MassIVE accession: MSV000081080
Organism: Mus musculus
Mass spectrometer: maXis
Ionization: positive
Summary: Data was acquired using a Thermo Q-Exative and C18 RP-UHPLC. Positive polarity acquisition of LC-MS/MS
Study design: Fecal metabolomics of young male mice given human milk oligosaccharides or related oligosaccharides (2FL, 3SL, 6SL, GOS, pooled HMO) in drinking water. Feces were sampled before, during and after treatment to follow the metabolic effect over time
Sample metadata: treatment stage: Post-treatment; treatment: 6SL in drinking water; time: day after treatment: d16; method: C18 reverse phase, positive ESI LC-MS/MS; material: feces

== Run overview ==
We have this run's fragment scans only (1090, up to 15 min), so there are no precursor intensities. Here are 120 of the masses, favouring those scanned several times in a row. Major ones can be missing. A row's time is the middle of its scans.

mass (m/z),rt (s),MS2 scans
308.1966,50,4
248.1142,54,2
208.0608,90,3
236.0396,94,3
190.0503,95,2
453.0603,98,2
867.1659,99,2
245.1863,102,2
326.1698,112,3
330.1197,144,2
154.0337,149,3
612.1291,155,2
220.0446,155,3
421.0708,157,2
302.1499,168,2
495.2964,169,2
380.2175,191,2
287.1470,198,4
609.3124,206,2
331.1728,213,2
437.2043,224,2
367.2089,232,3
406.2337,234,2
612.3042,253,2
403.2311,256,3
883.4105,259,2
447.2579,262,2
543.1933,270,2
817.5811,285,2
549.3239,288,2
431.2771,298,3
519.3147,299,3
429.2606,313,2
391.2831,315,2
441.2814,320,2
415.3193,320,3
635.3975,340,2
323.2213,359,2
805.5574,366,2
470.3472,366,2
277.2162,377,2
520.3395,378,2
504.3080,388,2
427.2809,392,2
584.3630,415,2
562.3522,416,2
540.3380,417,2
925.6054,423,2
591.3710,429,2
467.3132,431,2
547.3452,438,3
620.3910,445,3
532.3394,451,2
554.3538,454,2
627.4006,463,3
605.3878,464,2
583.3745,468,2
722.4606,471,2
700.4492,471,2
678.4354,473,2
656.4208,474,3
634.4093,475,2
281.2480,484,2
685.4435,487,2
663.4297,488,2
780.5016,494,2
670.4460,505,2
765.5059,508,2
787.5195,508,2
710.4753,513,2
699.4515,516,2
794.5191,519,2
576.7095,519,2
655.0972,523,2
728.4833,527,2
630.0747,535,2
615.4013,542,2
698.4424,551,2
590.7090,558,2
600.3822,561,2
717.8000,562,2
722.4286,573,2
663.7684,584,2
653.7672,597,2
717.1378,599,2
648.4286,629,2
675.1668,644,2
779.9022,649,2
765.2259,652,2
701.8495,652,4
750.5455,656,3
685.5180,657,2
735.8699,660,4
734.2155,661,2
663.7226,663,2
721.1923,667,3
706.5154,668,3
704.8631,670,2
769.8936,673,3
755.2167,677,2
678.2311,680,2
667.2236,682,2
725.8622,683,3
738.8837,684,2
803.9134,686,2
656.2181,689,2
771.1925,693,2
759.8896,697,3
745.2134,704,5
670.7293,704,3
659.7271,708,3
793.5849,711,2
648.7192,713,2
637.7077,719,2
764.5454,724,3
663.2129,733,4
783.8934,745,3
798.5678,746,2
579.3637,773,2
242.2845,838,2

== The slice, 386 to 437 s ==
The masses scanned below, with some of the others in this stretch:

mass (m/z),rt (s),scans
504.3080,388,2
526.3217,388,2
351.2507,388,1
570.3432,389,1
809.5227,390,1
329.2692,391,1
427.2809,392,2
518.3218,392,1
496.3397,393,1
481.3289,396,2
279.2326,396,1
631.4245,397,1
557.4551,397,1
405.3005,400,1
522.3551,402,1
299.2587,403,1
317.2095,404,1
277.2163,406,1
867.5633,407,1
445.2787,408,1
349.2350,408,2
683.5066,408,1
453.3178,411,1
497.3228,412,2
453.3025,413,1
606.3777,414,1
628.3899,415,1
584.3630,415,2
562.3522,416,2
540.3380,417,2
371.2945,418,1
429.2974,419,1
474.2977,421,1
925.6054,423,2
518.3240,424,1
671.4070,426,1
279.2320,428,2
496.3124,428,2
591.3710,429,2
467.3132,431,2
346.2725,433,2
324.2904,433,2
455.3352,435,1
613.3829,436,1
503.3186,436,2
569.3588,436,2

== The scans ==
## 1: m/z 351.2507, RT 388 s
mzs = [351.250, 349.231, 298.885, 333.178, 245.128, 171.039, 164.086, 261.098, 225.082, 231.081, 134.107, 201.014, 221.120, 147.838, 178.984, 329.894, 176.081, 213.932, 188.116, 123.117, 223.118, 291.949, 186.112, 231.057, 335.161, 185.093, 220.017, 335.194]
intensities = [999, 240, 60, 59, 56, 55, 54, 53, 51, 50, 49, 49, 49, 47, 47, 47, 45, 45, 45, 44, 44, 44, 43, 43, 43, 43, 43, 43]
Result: Composition C19H36NaO4+; not identified further. Another ion of the same compound would help confirm this.

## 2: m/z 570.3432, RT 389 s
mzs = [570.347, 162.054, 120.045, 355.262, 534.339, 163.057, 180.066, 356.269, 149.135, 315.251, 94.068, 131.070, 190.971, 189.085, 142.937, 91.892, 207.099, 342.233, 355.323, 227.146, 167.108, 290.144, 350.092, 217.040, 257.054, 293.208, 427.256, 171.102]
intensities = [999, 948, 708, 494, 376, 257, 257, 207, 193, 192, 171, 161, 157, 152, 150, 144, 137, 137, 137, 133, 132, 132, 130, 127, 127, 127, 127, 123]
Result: Small ions: 171.102 C9H15O3+.

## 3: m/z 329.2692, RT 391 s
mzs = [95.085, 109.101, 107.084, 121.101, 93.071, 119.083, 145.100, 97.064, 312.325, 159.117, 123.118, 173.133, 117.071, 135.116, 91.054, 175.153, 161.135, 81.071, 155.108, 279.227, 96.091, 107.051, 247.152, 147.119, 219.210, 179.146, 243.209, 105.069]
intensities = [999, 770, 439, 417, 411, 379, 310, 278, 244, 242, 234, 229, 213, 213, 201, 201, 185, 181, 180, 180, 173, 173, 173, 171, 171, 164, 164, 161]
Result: Likely formula C19H36O4 ([M+H]+, ion C19H37O4+).

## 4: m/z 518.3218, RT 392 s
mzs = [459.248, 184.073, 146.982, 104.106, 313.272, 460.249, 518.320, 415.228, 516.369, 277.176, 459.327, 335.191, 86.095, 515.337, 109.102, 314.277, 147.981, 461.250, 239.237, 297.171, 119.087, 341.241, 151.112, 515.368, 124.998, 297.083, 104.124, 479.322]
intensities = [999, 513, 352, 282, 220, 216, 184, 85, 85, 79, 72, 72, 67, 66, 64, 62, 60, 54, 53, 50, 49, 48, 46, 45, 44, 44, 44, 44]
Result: Lipid LPC 16:0 (C24H50NO7P, [M+Na]+); chains and positions are not fixed. Confidence 0.90.
Peaks: m/z 518.320 C24H50NNaO7P+ precursor | m/z 459.248 C21H41NaO7P+ | m/z 313.272 C19H37O3+ | m/z 239.237 C16H31O+ | m/z 151.112 C10H15O+ | m/z 146.982 C2H5NaO4P+ | m/z 109.102 C8H13+ | m/z 104.106 C5H14NO+

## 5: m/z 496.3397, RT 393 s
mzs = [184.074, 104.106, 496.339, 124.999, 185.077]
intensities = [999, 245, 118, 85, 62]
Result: Appears at about the same time as scan 4, and the two masses fit one molecule, C24H50NO7P, as [M+Na]+ there and [M+H]+ here. Fragments are those of a lysophosphatidylcholine. Mass fits LPC 16:0, C24H50NO7P, as [M+H]+. The spectrum gives chain length, not branching or attachment site.
Peaks: m/z 496.339 C24H51NO7P+ precursor | m/z 184.074 C5H15NO4P+ | m/z 124.999 C2H6O4P+ | m/z 104.106 C5H14NO+

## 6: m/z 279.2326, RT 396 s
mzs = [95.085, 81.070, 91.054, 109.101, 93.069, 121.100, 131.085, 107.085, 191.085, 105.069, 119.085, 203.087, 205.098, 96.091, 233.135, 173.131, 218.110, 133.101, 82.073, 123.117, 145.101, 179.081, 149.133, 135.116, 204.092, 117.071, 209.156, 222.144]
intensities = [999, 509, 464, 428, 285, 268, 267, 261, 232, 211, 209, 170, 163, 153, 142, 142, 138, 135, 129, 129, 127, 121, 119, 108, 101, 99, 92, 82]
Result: Probably FA 18:3, C18H30O2, as [M+H]+. Confidence 0.76.
Peaks: m/z 149.133 C11H17+ | m/z 145.101 C11H13+ | m/z 135.116 C10H15+ | m/z 133.101 C10H13+ | m/z 131.085 C10H11+ | m/z 123.117 C9H15+ | m/z 121.100 C9H13+ | m/z 119.085 C9H11+ | m/z 109.101 C8H13+ | m/z 107.085 C8H11+ | m/z 105.069 C8H9+ | m/z 95.085 C7H11+ | m/z 93.069 C7H9+ | m/z 91.054 C7H7+ | m/z 81.070 C6H9+

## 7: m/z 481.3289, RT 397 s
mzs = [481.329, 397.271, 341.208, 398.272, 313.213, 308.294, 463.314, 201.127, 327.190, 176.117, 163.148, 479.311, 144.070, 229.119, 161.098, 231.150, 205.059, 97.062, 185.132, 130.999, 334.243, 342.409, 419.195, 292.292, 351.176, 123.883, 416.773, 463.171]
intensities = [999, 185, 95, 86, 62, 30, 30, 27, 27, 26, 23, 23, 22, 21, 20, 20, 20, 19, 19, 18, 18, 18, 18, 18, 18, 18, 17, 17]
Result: Small ions: 163.148 C12H19+.

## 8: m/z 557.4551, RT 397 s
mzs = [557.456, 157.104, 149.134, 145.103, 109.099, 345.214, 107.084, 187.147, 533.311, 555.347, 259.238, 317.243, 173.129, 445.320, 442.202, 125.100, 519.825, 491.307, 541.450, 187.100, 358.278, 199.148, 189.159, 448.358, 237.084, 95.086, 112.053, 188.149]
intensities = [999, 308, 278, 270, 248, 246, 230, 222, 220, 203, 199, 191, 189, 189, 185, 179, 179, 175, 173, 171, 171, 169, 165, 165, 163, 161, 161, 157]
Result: Comes out with scan 6, and together they fit one molecule, C18H30O2, as [M+H]+ there and [2M+H]+ here. The ion is then C36H61O4+.

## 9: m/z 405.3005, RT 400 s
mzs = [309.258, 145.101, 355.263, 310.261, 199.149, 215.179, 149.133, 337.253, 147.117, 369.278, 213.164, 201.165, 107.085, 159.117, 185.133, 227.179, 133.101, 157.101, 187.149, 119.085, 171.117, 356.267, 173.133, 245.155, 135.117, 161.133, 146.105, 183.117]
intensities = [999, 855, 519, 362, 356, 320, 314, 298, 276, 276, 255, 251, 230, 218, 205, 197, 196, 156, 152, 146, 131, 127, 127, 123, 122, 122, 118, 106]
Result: Level 3: C25H40O4 | [M+H]+ | methyl (3alpha)-3-hydroxy-12-oxocholan-24-oate or isomer | COC(=O)CCC(C)C1CCC2C3CCC4CC(O)CCC4(C)C3CC(=O)C12C. Compound class: Lipids and lipid-like molecules / Steroids and steroid derivatives.
Peaks: m/z 369.278 C25H37O2+ | m/z 355.263 C24H35O2+ | m/z 337.253 C24H33O+ | m/z 309.258 C23H33+ | m/z 227.179 C17H23+ | m/z 215.179 C16H23+ | m/z 213.164 C16H21+ | m/z 201.165 C15H21+ | m/z 199.149 C15H19+ | m/z 187.149 C14H19+ | m/z 185.133 C14H17+ | m/z 173.133 C13H17+ | m/z 171.117 C13H15+ | m/z 161.133 C12H17+ | m/z 159.117 C12H15+ | m/z 157.101 C12H13+ | m/z 147.117 C11H15+ | m/z 145.101 C11H13+ | m/z 135.117 C10H15+ | m/z 133.101 C10H13+ | m/z 119.085 C9H11+ | m/z 107.085 C8H11+

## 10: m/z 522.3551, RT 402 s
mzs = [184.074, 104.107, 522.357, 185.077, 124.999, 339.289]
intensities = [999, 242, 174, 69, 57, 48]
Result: Lipid: LPC 18:1 (C26H52NO7P, [M+H]+).
Peaks: m/z 522.357 C26H53NO7P+ precursor | m/z 339.289 C21H39O3+ | m/z 184.074 C5H15NO4P+ | m/z 124.999 C2H6O4P+ | m/z 104.107 C5H14NO+

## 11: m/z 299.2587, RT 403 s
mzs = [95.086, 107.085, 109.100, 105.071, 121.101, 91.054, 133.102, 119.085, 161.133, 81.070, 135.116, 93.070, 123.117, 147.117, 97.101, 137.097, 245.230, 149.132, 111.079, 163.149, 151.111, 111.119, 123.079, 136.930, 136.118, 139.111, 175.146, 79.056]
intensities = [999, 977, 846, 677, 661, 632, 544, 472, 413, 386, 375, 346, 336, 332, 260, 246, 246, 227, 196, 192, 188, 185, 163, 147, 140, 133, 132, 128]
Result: Likely formula C18H34O3 ([M+H]+, ion C18H35O3+). Confidence 0.89. Class: Fatty Acyls.
Candidates for C18H34O3 [M+H]+, with the chance of each: 10-Oxooctadecanoic acid, CCCCCCCCC(=O)CCCCCCCCC(=O)O (62%) | none of these (38%)
Peaks: m/z 163.149 C12H19+ | m/z 161.133 C12H17+ | m/z 151.111 C10H15O+ | m/z 149.132 C11H17+ | m/z 147.117 C11H15+ | m/z 139.111 C9H15O+ | m/z 135.116 C10H15+ | m/z 133.102 C10H13+ | m/z 123.117 C9H15+ | m/z 123.079 C8H11O+ | m/z 121.101 C9H13+ | m/z 119.085 C9H11+ | m/z 111.079 C7H11O+ | m/z 107.085 C8H11+ | m/z 97.101 C7H13+ | m/z 95.086 C7H11+ | m/z 93.070 C7H9+ | m/z 91.054 C7H7+ | m/z 81.070 C6H9+

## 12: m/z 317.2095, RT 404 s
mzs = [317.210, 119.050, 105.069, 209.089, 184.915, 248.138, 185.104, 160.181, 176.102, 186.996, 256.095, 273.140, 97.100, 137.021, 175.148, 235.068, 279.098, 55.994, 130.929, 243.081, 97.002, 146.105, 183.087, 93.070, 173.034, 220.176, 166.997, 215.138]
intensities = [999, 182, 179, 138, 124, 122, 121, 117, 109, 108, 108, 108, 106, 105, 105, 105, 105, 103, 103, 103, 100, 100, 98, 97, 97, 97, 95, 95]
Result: Best ion formula, uncertain: C18H30NaO3+. A better scan would help confirm this.

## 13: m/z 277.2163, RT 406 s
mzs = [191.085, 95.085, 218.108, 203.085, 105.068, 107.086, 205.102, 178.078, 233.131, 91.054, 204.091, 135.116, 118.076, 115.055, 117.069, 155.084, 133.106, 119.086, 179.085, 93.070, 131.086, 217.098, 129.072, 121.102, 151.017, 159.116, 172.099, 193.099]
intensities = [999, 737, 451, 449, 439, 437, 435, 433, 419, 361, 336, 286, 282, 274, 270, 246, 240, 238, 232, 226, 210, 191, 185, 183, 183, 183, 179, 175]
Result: Best ion formula, uncertain: C18H29O2+. Some main peaks are unassigned, so the spectrum may be mixed.

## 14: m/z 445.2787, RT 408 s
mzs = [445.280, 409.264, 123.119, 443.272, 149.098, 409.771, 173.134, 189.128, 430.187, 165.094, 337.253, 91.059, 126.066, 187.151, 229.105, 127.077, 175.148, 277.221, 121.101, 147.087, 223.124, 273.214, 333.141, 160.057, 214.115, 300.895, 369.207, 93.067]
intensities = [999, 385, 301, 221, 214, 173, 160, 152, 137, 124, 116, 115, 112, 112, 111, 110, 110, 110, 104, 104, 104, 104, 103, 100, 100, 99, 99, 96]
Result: Small ions: 126.066 C5H8N3O+, 121.101 C9H13+.

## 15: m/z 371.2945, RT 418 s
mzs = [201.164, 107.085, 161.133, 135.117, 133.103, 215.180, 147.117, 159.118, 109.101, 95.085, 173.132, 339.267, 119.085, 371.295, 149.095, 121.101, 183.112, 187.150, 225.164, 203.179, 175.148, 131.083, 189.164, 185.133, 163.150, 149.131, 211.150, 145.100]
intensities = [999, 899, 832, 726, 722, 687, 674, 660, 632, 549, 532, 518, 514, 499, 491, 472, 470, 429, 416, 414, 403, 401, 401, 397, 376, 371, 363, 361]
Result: Composition C25H39O2+; not identified further. Confidence 1.00. Class: Steroids and steroid derivatives.
Peaks: m/z 371.295 C25H39O2+ precursor | m/z 339.267 C24H35O+ | m/z 225.164 C17H21+ | m/z 215.180 C16H23+ | m/z 203.179 C15H23+ | m/z 201.164 C15H21+ | m/z 189.164 C14H21+ | m/z 185.133 C14H17+ | m/z 175.148 C13H19+ | m/z 173.132 C13H17+ | m/z 161.133 C12H17+ | m/z 147.117 C11H15+ | m/z 145.100 C11H13+ | m/z 135.117 C10H15+ | m/z 121.101 C9H13+ | m/z 119.085 C9H11+ | m/z 109.101 C8H13+ | m/z 107.085 C8H11+ | m/z 95.085 C7H11+

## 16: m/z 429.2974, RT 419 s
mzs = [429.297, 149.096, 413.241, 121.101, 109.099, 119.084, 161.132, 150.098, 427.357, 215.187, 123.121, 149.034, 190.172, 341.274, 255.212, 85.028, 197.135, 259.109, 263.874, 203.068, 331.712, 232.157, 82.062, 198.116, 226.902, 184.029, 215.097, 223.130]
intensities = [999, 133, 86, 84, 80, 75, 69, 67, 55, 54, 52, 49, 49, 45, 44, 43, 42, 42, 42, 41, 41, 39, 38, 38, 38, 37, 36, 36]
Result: Best ion formula, uncertain: C27H41O4+. A better scan would help confirm this.

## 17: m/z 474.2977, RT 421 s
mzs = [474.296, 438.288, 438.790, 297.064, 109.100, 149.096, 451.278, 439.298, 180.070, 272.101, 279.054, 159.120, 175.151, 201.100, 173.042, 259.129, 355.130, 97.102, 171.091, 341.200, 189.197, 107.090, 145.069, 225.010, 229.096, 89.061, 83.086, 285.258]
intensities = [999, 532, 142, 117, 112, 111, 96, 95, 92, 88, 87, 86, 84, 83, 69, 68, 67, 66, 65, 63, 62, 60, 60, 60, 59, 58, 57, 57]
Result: Small ions: 171.091 C11H11N2+, 149.096 C10H13O+, 97.102 C7H13+.

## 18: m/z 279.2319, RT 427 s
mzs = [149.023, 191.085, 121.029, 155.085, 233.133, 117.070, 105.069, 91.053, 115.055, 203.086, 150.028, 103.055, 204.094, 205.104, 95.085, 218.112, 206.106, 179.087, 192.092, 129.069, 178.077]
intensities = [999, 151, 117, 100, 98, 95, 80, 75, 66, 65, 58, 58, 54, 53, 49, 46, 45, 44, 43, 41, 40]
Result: Best ion formula, uncertain: C18H31O2+. A better scan would help confirm this. Some main peaks are unassigned, so the spectrum may be mixed.

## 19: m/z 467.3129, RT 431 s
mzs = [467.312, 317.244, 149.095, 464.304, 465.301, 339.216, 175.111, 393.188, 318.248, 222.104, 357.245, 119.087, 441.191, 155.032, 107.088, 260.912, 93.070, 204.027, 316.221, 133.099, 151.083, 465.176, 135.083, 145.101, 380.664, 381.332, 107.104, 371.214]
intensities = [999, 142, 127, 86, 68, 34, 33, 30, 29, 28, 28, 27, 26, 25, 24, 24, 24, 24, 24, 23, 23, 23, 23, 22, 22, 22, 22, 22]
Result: Small ions: 145.101 C11H13+, 93.070 C7H9+.

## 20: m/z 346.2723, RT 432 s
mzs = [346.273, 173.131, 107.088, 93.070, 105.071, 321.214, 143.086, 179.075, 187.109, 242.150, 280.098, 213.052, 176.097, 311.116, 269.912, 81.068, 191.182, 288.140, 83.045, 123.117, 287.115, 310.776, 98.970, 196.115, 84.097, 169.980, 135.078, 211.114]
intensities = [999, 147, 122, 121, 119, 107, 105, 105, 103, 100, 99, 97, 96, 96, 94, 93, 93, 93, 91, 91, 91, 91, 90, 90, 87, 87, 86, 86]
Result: Best ion formula, uncertain: C20H37NNaO2+. A better scan would help confirm this.

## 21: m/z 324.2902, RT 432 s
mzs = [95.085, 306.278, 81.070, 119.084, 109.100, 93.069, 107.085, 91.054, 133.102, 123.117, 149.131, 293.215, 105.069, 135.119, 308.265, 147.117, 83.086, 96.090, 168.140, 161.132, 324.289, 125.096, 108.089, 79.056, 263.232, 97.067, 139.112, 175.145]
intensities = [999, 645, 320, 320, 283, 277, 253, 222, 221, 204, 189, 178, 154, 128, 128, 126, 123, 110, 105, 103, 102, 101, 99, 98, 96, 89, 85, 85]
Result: Likely formula C20H37NO2 ([M+H]+, ion C20H38NO2+). Confidence 0.94.
Peaks: m/z 324.289 C20H38NO2+ precursor | m/z 306.278 C20H36NO+ | m/z 161.132 C12H17+ | m/z 149.131 C11H17+ | m/z 147.117 C11H15+ | m/z 139.112 C9H15O+ | m/z 125.096 C8H13O+ | m/z 123.117 C9H15+ | m/z 119.084 C9H11+ | m/z 109.100 C8H13+ | m/z 107.085 C8H11+ | m/z 105.069 C8H9+ | m/z 95.085 C7H11+ | m/z 93.069 C7H9+ | m/z 91.054 C7H7+ | m/z 83.086 C6H11+ | m/z 81.070 C6H9+

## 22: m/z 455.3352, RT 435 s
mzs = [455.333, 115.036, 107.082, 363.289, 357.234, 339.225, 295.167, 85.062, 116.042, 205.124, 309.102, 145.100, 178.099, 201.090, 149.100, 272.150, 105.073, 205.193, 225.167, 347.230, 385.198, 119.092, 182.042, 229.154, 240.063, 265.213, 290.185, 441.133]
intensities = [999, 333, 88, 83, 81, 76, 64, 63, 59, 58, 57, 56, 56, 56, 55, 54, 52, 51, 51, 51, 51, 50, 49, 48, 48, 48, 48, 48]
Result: Best ion formula, uncertain: C24H48NaO6+. A better scan would help confirm this.

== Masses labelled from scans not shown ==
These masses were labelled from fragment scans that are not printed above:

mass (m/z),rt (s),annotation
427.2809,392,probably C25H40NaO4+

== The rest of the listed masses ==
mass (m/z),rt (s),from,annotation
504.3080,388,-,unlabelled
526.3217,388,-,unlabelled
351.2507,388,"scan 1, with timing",probably [M+Na]+ of the molecule that gives 329.2692 (C19H36O4)
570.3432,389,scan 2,unlabelled
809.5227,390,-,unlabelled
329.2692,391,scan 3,probably C19H36O4 [M+H]+
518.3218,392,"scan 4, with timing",probably [M+Na]+ of the molecule that gives 496.3397 (LPC 16:0)
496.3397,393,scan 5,"LPC 16:0, C24H50NO7P [M+H]+"
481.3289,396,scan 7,unlabelled
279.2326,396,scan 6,"likely FA 18:3, C18H30O2 [M+H]+"
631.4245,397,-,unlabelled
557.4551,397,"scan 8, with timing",probably [2M+H]+ of the molecule that gives 279.2326 (likely FA 18:3)
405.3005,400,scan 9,"tentatively methyl (3alpha)-3-hydroxy-12-oxocholan-24-oate or an isomer, C25H40O4 [M+H]+"
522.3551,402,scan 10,"LPC 18:1, C26H52NO7P [M+H]+"
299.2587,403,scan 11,probably C18H34O3 [M+H]+
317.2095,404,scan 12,tentatively C18H30NaO3+
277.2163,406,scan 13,tentatively C18H29O2+ (the spectrum may be mixed)
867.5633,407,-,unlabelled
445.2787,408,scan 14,unlabelled
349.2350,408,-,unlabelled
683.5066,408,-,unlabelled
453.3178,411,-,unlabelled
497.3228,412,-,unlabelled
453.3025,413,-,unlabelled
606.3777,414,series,"probably an ethoxylated polymer, one of a series 44.026 Da apart in neutral mass"
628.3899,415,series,"probably an ethoxylated polymer, one of a series 44.026 Da apart in neutral mass"
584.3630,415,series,"probably an ethoxylated polymer, one of a series 44.026 Da apart in neutral mass"
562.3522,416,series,"probably an ethoxylated polymer, one of a series 44.026 Da apart in neutral mass"
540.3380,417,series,"probably an ethoxylated polymer, one of a series 44.026 Da apart in neutral mass"
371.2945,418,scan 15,C25H39O2+
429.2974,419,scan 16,tentatively C27H41O4+
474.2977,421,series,"probably an ethoxylated polymer, one of a series 44.026 Da apart in neutral mass"
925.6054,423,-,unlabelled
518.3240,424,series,"probably an ethoxylated polymer, one of a series 44.026 Da apart in neutral mass"
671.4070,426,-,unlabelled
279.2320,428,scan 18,tentatively C18H31O2+ (the spectrum may be mixed)
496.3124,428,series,"probably an ethoxylated polymer, one of a series 44.026 Da apart in neutral mass"
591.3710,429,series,"probably an ethoxylated polymer, one of a series 44.026 Da apart in neutral mass"
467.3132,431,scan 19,unlabelled
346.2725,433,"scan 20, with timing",probably [M+Na]+ of the molecule that gives 324.2904 (C20H37NO2)
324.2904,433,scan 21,probably C20H37NO2 [M+H]+
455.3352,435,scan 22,tentatively C24H48NaO6+
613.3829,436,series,"probably an ethoxylated polymer, one of a series 44.026 Da apart in neutral mass"
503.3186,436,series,"probably an ethoxylated polymer, one of a series 44.026 Da apart in neutral mass"
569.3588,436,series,"probably an ethoxylated polymer, one of a series 44.026 Da apart in neutral mass"

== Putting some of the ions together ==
- At 391 s, 2 masses probably come from one molecule, C19H36O4: 329.2692 [M+H]+ and 351.2507 [M+Na]+.
- At 393 s, 2 masses probably come from one molecule, LPC 16:0 (C24H50NO7P): 496.3397 [M+H]+ and 518.3218 [M+Na]+.
- At 396 s, 2 masses probably come from one molecule, likely FA 18:3 (C18H30O2): 279.2326 [M+H]+ and 557.4551 [2M+H]+.
- At 433 s, 2 masses probably come from one molecule, C20H37NO2: 324.2904 [M+H]+ and 346.2725 [M+Na]+.